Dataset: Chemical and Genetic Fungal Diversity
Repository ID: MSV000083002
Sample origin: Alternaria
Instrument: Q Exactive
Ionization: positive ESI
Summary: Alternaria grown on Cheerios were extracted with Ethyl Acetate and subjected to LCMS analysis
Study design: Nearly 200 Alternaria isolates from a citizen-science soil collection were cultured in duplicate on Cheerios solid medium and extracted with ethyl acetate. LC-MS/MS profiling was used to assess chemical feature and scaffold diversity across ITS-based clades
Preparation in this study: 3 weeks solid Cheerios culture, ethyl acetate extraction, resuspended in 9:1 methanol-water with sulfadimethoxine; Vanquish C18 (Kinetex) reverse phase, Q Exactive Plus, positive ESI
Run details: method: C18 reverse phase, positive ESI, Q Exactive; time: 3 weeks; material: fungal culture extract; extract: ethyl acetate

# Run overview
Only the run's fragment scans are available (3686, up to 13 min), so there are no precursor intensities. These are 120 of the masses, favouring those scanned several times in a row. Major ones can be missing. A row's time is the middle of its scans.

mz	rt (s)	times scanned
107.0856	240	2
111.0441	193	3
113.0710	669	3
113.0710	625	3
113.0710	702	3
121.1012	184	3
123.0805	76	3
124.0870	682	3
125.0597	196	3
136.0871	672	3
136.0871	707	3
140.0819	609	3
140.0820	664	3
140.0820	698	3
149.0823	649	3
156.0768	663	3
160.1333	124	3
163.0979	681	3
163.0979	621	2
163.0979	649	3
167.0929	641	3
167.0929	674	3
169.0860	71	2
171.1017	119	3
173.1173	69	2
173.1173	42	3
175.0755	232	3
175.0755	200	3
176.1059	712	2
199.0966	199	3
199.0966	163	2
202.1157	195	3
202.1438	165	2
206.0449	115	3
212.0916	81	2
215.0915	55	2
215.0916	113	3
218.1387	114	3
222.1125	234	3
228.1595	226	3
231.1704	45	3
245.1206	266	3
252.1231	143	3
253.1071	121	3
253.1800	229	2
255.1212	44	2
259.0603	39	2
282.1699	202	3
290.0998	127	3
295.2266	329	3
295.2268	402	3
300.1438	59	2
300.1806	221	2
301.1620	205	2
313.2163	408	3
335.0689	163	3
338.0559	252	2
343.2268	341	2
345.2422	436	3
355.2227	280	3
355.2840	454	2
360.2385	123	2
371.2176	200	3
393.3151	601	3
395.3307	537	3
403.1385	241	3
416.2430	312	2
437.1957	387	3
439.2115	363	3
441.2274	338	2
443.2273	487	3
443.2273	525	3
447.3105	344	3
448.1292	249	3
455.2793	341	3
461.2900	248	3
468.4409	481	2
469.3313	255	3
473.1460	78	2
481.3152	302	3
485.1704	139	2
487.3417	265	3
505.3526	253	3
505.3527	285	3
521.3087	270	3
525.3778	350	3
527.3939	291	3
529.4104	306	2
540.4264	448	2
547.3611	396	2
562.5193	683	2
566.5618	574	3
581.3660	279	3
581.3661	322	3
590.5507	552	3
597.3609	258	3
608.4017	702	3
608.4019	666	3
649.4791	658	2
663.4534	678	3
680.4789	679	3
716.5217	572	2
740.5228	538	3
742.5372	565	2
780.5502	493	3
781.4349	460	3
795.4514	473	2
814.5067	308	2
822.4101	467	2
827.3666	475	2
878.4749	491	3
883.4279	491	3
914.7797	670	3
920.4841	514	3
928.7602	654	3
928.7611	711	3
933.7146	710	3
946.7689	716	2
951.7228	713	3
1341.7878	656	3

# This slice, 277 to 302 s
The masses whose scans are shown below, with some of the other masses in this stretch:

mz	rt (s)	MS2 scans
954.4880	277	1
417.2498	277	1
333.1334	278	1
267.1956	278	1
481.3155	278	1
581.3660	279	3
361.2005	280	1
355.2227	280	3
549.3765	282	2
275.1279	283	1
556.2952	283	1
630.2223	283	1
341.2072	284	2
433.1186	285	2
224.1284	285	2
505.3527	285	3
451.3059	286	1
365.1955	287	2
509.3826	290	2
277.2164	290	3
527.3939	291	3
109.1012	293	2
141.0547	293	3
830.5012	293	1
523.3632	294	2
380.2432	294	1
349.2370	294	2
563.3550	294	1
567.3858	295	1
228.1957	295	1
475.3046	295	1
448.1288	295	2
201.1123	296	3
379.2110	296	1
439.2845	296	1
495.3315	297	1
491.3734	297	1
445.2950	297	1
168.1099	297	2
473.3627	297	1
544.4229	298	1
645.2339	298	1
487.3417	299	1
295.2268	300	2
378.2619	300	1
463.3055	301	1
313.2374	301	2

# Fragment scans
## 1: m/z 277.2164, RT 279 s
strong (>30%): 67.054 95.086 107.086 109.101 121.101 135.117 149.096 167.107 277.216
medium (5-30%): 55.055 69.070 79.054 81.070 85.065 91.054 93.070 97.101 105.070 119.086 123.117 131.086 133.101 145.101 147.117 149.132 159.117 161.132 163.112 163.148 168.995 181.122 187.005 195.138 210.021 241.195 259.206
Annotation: The ion is C18H29O2+. Confidence 1.00.
Peak assignments: 277.216 precursor; 259.206 C18H27O+ loss of H2O; 241.195 C18H25+ loss of 2 H2O; 195.138 C12H19O2+ loss of C6H10; 181.122 C11H17O2+ loss of C7H12; 167.107 C10H15O2+; 163.148 C12H19+; 163.112 C11H15O+; 161.132 C12H17+; 159.117 C12H15+; 149.132 C11H17+; 149.096 C10H13O+; 147.117 C11H15+; 145.101 C11H13+; 135.117 C10H15+; 133.101 C10H13+; 131.086 C10H11+; 123.117 C9H15+; 119.086 C9H11+; 109.101 C8H13+; 107.086 C8H11+; 105.070 C8H9+; 97.101 C7H13+; 95.086 C7H11+; 93.070 C7H9+; 91.054 C7H7+; 85.065 C5H9O+; 81.070 C6H9+; 79.054 C6H7+; 69.070 C5H9+; 67.054 C5H7+; 55.055 C4H7+

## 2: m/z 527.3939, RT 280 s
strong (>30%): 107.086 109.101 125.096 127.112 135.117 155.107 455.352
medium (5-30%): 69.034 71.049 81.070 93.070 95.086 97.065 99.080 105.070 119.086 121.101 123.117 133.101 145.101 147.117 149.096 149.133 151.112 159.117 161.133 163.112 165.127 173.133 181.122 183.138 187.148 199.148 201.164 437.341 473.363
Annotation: Ion C30H55O7+, likely [M+H]+ of C30H54O7; structure open. Confidence 0.93.
Peak assignments: 473.363 C30H49O4+ loss of 3 H2O; 455.352 C30H47O3+; 437.341 C30H45O2+; 201.164 C15H21+; 199.148 C15H19+; 187.148 C14H19+; 183.138 C11H19O2+; 181.122 C11H17O2+; 173.133 C13H17+; 165.127 C11H17O+; 163.112 C11H15O+; 161.133 C12H17+; 159.117 C12H15+; 155.107 C9H15O2+; 151.112 C10H15O+; 149.133 C11H17+; 149.096 C10H13O+; 147.117 C11H15+; 145.101 C11H13+; 135.117 C10H15+; 133.101 C10H13+; 127.112 C8H15O+; 125.096 C8H13O+; 123.117 C9H15+; 119.086 C9H11+; 109.101 C8H13+; 107.086 C8H11+; 105.070 C8H9+; 99.080 C6H11O+; 97.065 C6H9O+; 95.086 C7H11+; 93.070 C7H9+; 81.070 C6H9+; 71.049 C4H7O+; 69.034 C4H5O+

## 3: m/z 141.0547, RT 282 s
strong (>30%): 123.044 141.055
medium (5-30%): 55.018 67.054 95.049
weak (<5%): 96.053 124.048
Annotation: The ion is C7H9O3+. Confidence 1.00.
Peak assignments: 141.055 precursor; 123.044 C7H7O2+ loss of H2O; 95.049 C6H7O+ loss of CH2O2; 67.054 C5H7+ loss of C2H2O3; 55.018 C3H3O+ loss of C4H6O2

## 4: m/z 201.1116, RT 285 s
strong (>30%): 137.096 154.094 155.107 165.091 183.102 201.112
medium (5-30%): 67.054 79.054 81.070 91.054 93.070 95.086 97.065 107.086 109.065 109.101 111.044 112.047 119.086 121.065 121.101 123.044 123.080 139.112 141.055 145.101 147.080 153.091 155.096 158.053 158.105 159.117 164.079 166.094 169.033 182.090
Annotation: Ion C10H17O4+, likely [M+H]+ of C10H16O4; structure open. Confidence 0.94.
Peak assignments: 201.112 precursor; 183.102 C10H15O3+ loss of H2O; 165.091 C10H13O2+ loss of 2 H2O; 155.107 C9H15O2+ loss of CH2O2; 153.091 C9H13O2+ loss of CH4O2; 147.080 C10H11O+ loss of 3 H2O; 141.055 C7H9O3+ loss of C3H8O; 139.112 C9H15O+ loss of CH2O3; 137.096 C9H13O+ loss of CH2O2 + H2O; 123.080 C8H11O+ loss of C2H6O3; 123.044 C7H7O2+; 121.065 C8H9O+; 119.086 C9H11+; 111.044 C6H7O2+ loss of C4H10O2; 109.101 C8H13+ loss of C2H4O4; 109.065 C7H9O+ loss of C3H8O3; 107.086 C8H11+ loss of C2H6O4; 97.065 C6H9O+; 95.086 C7H11+; 93.070 C7H9+; 91.054 C7H7+; 81.070 C6H9+; 79.054 C6H7+; 67.054 C5H7+

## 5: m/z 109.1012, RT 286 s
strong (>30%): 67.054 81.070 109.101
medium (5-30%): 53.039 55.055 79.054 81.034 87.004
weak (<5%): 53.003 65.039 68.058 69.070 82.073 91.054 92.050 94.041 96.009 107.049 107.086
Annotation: The ion is C8H13+. Confidence 1.00.
Peak assignments: 109.101 precursor; 81.070 C6H9+ loss of C2H4; 79.054 C6H7+ loss of C2H6; 67.054 C5H7+ loss of C3H6; 55.055 C4H7+ loss of C4H6; 53.039 C4H5+ loss of C4H8

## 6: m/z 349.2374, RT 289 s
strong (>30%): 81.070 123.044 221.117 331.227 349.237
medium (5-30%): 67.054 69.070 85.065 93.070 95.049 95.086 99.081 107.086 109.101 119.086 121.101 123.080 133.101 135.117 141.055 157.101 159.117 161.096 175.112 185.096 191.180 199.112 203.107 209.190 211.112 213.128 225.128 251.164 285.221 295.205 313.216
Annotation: Ion C21H33O4+, likely [M+H]+ of C21H32O4; structure open. Confidence 0.81. Likely class: Prenol lipids.
Peak assignments: 349.237 precursor; 331.227 C21H31O3+ loss of H2O; 313.216 C21H29O2+ loss of 2 H2O; 295.205 C21H27O+ loss of 3 H2O; 285.221 C20H29O+ loss of CH2O2 + H2O; 251.164 C15H23O3+ loss of C6H10O; 221.117 C13H17O3+; 209.190 C14H25O+; 203.107 C13H15O2+; 191.180 C14H23+; 185.096 C13H13O+; 175.112 C12H15O+; 161.096 C11H13O+; 159.117 C12H15+; 157.101 C12H13+; 141.055 C7H9O3+; 135.117 C10H15+; 133.101 C10H13+; 123.080 C8H11O+; 123.044 C7H7O2+; 119.086 C9H11+; 109.101 C8H13+; 107.086 C8H11+; 99.081 C6H11O+; 95.086 C7H11+; 95.049 C6H7O+; 93.070 C7H9+; 85.065 C5H9O+; 81.070 C6H9+; 69.070 C5H9+; 67.054 C5H7+

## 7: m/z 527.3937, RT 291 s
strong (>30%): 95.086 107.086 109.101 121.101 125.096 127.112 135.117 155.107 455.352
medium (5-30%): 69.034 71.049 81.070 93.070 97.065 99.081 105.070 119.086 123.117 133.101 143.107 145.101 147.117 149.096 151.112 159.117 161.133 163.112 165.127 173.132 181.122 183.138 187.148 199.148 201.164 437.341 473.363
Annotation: Ion C30H55O7+, likely [M+H]+ of C30H54O7; structure open. Confidence 0.93.
Peak assignments: 473.363 C30H49O4+ loss of 3 H2O; 455.352 C30H47O3+; 437.341 C30H45O2+; 201.164 C15H21+; 199.148 C15H19+; 187.148 C14H19+; 183.138 C11H19O2+; 181.122 C11H17O2+; 173.132 C13H17+; 165.127 C11H17O+; 163.112 C11H15O+; 161.133 C12H17+; 159.117 C12H15+; 155.107 C9H15O2+; 151.112 C10H15O+; 149.096 C10H13O+; 147.117 C11H15+; 145.101 C11H13+; 143.107 C8H15O2+; 135.117 C10H15+; 133.101 C10H13+; 127.112 C8H15O+; 125.096 C8H13O+; 123.117 C9H15+; 119.086 C9H11+; 109.101 C8H13+; 107.086 C8H11+; 105.070 C8H9+; 99.081 C6H11O+; 97.065 C6H9O+; 95.086 C7H11+; 93.070 C7H9+; 81.070 C6H9+; 71.049 C4H7O+; 69.034 C4H5O+

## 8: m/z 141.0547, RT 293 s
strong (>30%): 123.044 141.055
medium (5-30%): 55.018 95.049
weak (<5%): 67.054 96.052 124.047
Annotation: The ion is C7H9O3+. Confidence 1.00.
Peak assignments: 141.055 precursor; 123.044 C7H7O2+ loss of H2O; 95.049 C6H7O+ loss of CH2O2; 67.054 C5H7+ loss of C2H2O3; 55.018 C3H3O+ loss of C4H6O2

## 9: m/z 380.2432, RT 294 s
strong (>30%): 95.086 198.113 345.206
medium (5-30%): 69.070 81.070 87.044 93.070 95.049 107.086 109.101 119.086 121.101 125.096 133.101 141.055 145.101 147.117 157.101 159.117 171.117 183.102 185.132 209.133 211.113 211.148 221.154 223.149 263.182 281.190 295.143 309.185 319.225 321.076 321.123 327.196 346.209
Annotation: The ion is C21H34NO5+. Confidence 0.99.
Peak assignments: 345.206 C21H29O4+ loss of H2O + NH3; 327.196 C21H27O3+ loss of 2 H2O + NH3; 309.185 C21H25O2+; 281.190 C20H25O+; 221.154 C14H21O2+; 209.133 C16H17+; 198.113 C10H16NO3+; 185.132 C14H17+; 183.102 C10H15O3+; 171.117 C13H15+; 159.117 C12H15+; 157.101 C12H13+; 147.117 C11H15+; 145.101 C11H13+; 141.055 C7H9O3+; 133.101 C10H13+; 125.096 C8H13O+; 119.086 C9H11+; 109.101 C8H13+; 107.086 C8H11+; 95.086 C7H11+; 95.049 C6H7O+; 93.070 C7H9+; 87.044 C4H7O2+; 81.070 C6H9+; 69.070 C5H9+

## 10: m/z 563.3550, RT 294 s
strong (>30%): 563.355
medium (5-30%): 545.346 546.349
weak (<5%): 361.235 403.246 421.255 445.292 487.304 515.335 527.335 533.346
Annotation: Ion C30H52NaO8+, likely [M+Na]+ of C30H52O8; structure open. Confidence 0.98.
Peak assignments: 563.355 precursor; 545.346 C30H50NaO7+ loss of H2O; 533.346 C29H50NaO7+ loss of CH2O

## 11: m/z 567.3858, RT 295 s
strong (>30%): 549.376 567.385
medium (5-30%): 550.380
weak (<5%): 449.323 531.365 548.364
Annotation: Precursor loses H2O to 549.376. Tentative formulas, best first: C30H56NaO8+, score 0.83. Top candidate: [M+Na]+ of C30H56O8.

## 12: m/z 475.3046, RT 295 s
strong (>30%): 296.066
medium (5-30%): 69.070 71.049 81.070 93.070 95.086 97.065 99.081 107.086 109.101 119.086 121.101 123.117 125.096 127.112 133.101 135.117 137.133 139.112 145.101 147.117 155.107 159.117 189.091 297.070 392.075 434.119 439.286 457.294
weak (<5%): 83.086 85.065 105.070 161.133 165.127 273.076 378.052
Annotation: Tentative composition C28H43O6+.

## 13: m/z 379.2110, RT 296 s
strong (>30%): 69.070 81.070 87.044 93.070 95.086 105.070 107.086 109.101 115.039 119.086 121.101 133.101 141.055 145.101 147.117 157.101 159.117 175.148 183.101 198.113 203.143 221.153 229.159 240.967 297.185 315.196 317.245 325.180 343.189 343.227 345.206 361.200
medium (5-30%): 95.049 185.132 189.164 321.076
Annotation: The ion is C21H31O6+. Confidence 0.99.
Peak assignments: 361.200 C21H29O5+ loss of H2O; 343.189 C21H27O4+ loss of 2 H2O; 325.180 C21H25O3+ loss of 3 H2O; 315.196 C20H27O3+ loss of CH2O2 + H2O; 297.185 C20H25O2+; 229.159 C16H21O+; 221.153 C14H21O2+; 203.143 C14H19O+; 189.164 C14H21+; 185.132 C14H17+; 183.101 C10H15O3+; 175.148 C13H19+; 159.117 C12H15+; 157.101 C12H13+; 147.117 C11H15+; 145.101 C11H13+; 141.055 C7H9O3+; 133.101 C10H13+; 119.086 C9H11+; 115.039 C5H7O3+; 109.101 C8H13+; 107.086 C8H11+; 105.070 C8H9+; 95.086 C7H11+; 95.049 C6H7O+; 93.070 C7H9+; 87.044 C4H7O2+; 81.070 C6H9+; 69.070 C5H9+

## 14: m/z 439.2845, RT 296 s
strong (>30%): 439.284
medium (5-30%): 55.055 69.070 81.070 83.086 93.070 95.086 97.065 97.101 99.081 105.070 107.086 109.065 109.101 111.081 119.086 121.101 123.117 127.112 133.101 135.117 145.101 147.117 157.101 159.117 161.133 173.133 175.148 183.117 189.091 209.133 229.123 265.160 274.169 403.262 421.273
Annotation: The ion is C28H39O4+. Confidence 0.99.
Peak assignments: 439.284 precursor; 421.273 C28H37O3+ loss of H2O; 403.262 C28H35O2+ loss of 2 H2O; 229.123 C15H17O2+; 209.133 C16H17+; 189.091 C12H13O2+; 183.117 C14H15+; 175.148 C13H19+; 173.133 C13H17+; 161.133 C12H17+; 159.117 C12H15+; 157.101 C12H13+; 147.117 C11H15+; 145.101 C11H13+; 135.117 C10H15+; 133.101 C10H13+; 127.112 C8H15O+; 123.117 C9H15+; 119.086 C9H11+; 111.081 C7H11O+; 109.101 C8H13+; 109.065 C7H9O+; 107.086 C8H11+; 105.070 C8H9+; 99.081 C6H11O+; 97.101 C7H13+; 97.065 C6H9O+; 95.086 C7H11+; 93.070 C7H9+; 83.086 C6H11+; 81.070 C6H9+; 69.070 C5H9+; 55.055 C4H7+

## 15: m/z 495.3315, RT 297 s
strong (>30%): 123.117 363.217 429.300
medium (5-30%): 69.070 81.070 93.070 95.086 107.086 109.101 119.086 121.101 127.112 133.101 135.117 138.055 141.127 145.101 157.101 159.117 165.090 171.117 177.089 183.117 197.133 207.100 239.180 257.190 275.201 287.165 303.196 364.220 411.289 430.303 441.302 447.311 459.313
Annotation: The ion is C28H47O7+. Confidence 0.95.
Peak assignments: 447.311 C27H43O5+ loss of CH4O2; 429.300 C27H41O4+; 411.289 C27H39O3+; 363.217 C21H31O5+; 303.196 C19H27O3+; 275.201 C18H27O2+; 257.190 C18H25O+; 239.180 C18H23+; 197.133 C15H17+; 183.117 C14H15+; 171.117 C13H15+; 165.090 C10H13O2+; 159.117 C12H15+; 157.101 C12H13+; 145.101 C11H13+; 141.127 C9H17O+; 135.117 C10H15+; 133.101 C10H13+; 127.112 C8H15O+; 123.117 C9H15+; 119.086 C9H11+; 109.101 C8H13+; 107.086 C8H11+; 95.086 C7H11+; 93.070 C7H9+; 81.070 C6H9+; 69.070 C5H9+

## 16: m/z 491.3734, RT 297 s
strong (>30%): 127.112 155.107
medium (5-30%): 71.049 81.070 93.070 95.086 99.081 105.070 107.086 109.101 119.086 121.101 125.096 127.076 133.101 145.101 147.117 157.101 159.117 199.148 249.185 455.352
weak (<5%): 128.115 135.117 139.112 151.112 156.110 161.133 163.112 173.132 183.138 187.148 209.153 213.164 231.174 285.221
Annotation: The ion is C30H51O5+. Confidence 1.00.
Peak assignments: 455.352 C30H47O3+ loss of 2 H2O; 249.185 C16H25O2+; 231.174 C16H23O+; 213.164 C16H21+; 209.153 C13H21O2+; 199.148 C15H19+; 183.138 C11H19O2+; 163.112 C11H15O+; 159.117 C12H15+; 157.101 C12H13+; 155.107 C9H15O2+; 151.112 C10H15O+; 147.117 C11H15+; 145.101 C11H13+; 135.117 C10H15+; 133.101 C10H13+; 127.112 C8H15O+; 127.076 C7H11O2+; 125.096 C8H13O+; 119.086 C9H11+; 109.101 C8H13+; 107.086 C8H11+; 105.070 C8H9+; 99.081 C6H11O+; 95.086 C7H11+; 93.070 C7H9+; 81.070 C6H9+; 71.049 C4H7O+

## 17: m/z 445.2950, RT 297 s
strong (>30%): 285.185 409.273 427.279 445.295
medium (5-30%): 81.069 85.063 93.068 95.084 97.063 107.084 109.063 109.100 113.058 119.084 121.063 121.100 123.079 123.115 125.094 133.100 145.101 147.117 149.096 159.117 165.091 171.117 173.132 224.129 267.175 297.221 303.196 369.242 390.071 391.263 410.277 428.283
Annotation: The ion is C27H41O5+. A better scan would help confirm this.

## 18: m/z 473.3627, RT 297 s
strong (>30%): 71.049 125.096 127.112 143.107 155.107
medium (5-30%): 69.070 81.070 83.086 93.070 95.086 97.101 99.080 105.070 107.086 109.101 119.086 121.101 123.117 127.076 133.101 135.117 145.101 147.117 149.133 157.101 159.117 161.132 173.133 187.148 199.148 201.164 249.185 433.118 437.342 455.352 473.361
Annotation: The ion is C30H49O4+. Confidence 1.00.
Peak assignments: 473.361 precursor; 455.352 C30H47O3+ loss of H2O; 437.342 C30H45O2+ loss of 2 H2O; 249.185 C16H25O2+; 201.164 C15H21+; 199.148 C15H19+; 187.148 C14H19+; 173.133 C13H17+; 161.132 C12H17+; 159.117 C12H15+; 157.101 C12H13+; 155.107 C9H15O2+; 149.133 C11H17+; 147.117 C11H15+; 145.101 C11H13+; 143.107 C8H15O2+; 135.117 C10H15+; 133.101 C10H13+; 127.112 C8H15O+; 127.076 C7H11O2+; 125.096 C8H13O+; 123.117 C9H15+; 119.086 C9H11+; 109.101 C8H13+; 107.086 C8H11+; 105.070 C8H9+; 99.080 C6H11O+; 97.101 C7H13+; 95.086 C7H11+; 93.070 C7H9+; 83.086 C6H11+; 81.070 C6H9+; 71.049 C4H7O+; 69.070 C5H9+

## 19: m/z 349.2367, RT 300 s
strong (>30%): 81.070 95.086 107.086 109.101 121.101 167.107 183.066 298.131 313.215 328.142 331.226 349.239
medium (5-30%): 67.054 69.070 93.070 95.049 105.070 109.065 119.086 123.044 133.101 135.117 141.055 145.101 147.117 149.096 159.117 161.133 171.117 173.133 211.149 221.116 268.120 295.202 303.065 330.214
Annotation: Ion C21H33O4+, likely [M+H]+ of C21H32O4; structure open. Confidence 0.85.
Candidates for C21H32O4 [M+H]+, with the chance of each: Alfadolone, CC12CC(=O)C3C(CCC4CC(O)CCC43C)C1CCC2C(=O)CO: 14%; other: 86%
Peak assignments: 349.239 precursor; 331.226 C21H31O3+ loss of H2O; 183.066 C9H11O4+; 173.133 C13H17+; 171.117 C13H15+; 167.107 C10H15O2+; 161.133 C12H17+; 159.117 C12H15+; 149.096 C10H13O+; 147.117 C11H15+; 145.101 C11H13+; 141.055 C7H9O3+; 135.117 C10H15+; 133.101 C10H13+; 123.044 C7H7O2+; 119.086 C9H11+; 109.101 C8H13+; 109.065 C7H9O+; 107.086 C8H11+; 105.070 C8H9+; 95.086 C7H11+; 95.049 C6H7O+; 93.070 C7H9+; 81.070 C6H9+; 69.070 C5H9+; 67.054 C5H7+

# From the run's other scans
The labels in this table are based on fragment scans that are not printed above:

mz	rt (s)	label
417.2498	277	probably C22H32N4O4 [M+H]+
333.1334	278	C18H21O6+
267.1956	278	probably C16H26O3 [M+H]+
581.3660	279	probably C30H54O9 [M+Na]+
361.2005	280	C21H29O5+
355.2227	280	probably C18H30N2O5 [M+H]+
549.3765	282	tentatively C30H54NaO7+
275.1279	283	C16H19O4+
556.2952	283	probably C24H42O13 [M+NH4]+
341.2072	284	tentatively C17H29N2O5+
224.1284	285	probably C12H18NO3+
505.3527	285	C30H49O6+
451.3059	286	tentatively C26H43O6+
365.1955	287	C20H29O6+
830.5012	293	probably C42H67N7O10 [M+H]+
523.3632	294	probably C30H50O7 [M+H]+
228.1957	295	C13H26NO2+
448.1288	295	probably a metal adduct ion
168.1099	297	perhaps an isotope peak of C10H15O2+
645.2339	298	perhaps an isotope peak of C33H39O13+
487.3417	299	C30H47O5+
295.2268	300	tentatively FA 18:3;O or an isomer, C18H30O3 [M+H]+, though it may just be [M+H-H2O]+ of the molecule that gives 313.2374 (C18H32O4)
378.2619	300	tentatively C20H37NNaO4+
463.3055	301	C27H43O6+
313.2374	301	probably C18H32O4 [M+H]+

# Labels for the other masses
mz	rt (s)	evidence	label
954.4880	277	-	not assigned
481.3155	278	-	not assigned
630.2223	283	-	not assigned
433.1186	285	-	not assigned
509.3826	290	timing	probably [M+H-H2O]+ of the molecule that gives 527.3939 (C30H54O7)
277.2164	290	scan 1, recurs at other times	C18H29O2+ (perhaps background, or a peak's tail)
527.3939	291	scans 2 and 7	probably C30H54O7 [M+H]+
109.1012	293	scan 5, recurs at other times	C8H13+ (perhaps background, or a peak's tail)
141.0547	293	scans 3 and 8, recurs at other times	C7H9O3+ (perhaps background, or a peak's tail)
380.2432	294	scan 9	C21H34NO5+
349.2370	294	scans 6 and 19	probably C21H32O4 [M+H]+
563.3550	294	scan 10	probably C30H52O8 [M+Na]+
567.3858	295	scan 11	not assigned
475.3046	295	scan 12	tentatively C28H43O6+
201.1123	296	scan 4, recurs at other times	probably C10H16O4 [M+H]+ (perhaps background, or a peak's tail)
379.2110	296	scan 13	C21H31O6+
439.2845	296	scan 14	C28H39O4+
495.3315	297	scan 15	C28H47O7+
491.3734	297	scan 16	C30H51O5+
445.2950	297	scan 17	probably C27H41O5+
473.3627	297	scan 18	C30H49O4+
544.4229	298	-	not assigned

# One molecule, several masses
- At 291 s, 2 masses probably come from one molecule, C30H54O7: 527.3939 [M+H]+ and 509.3826 [M+H-H2O]+.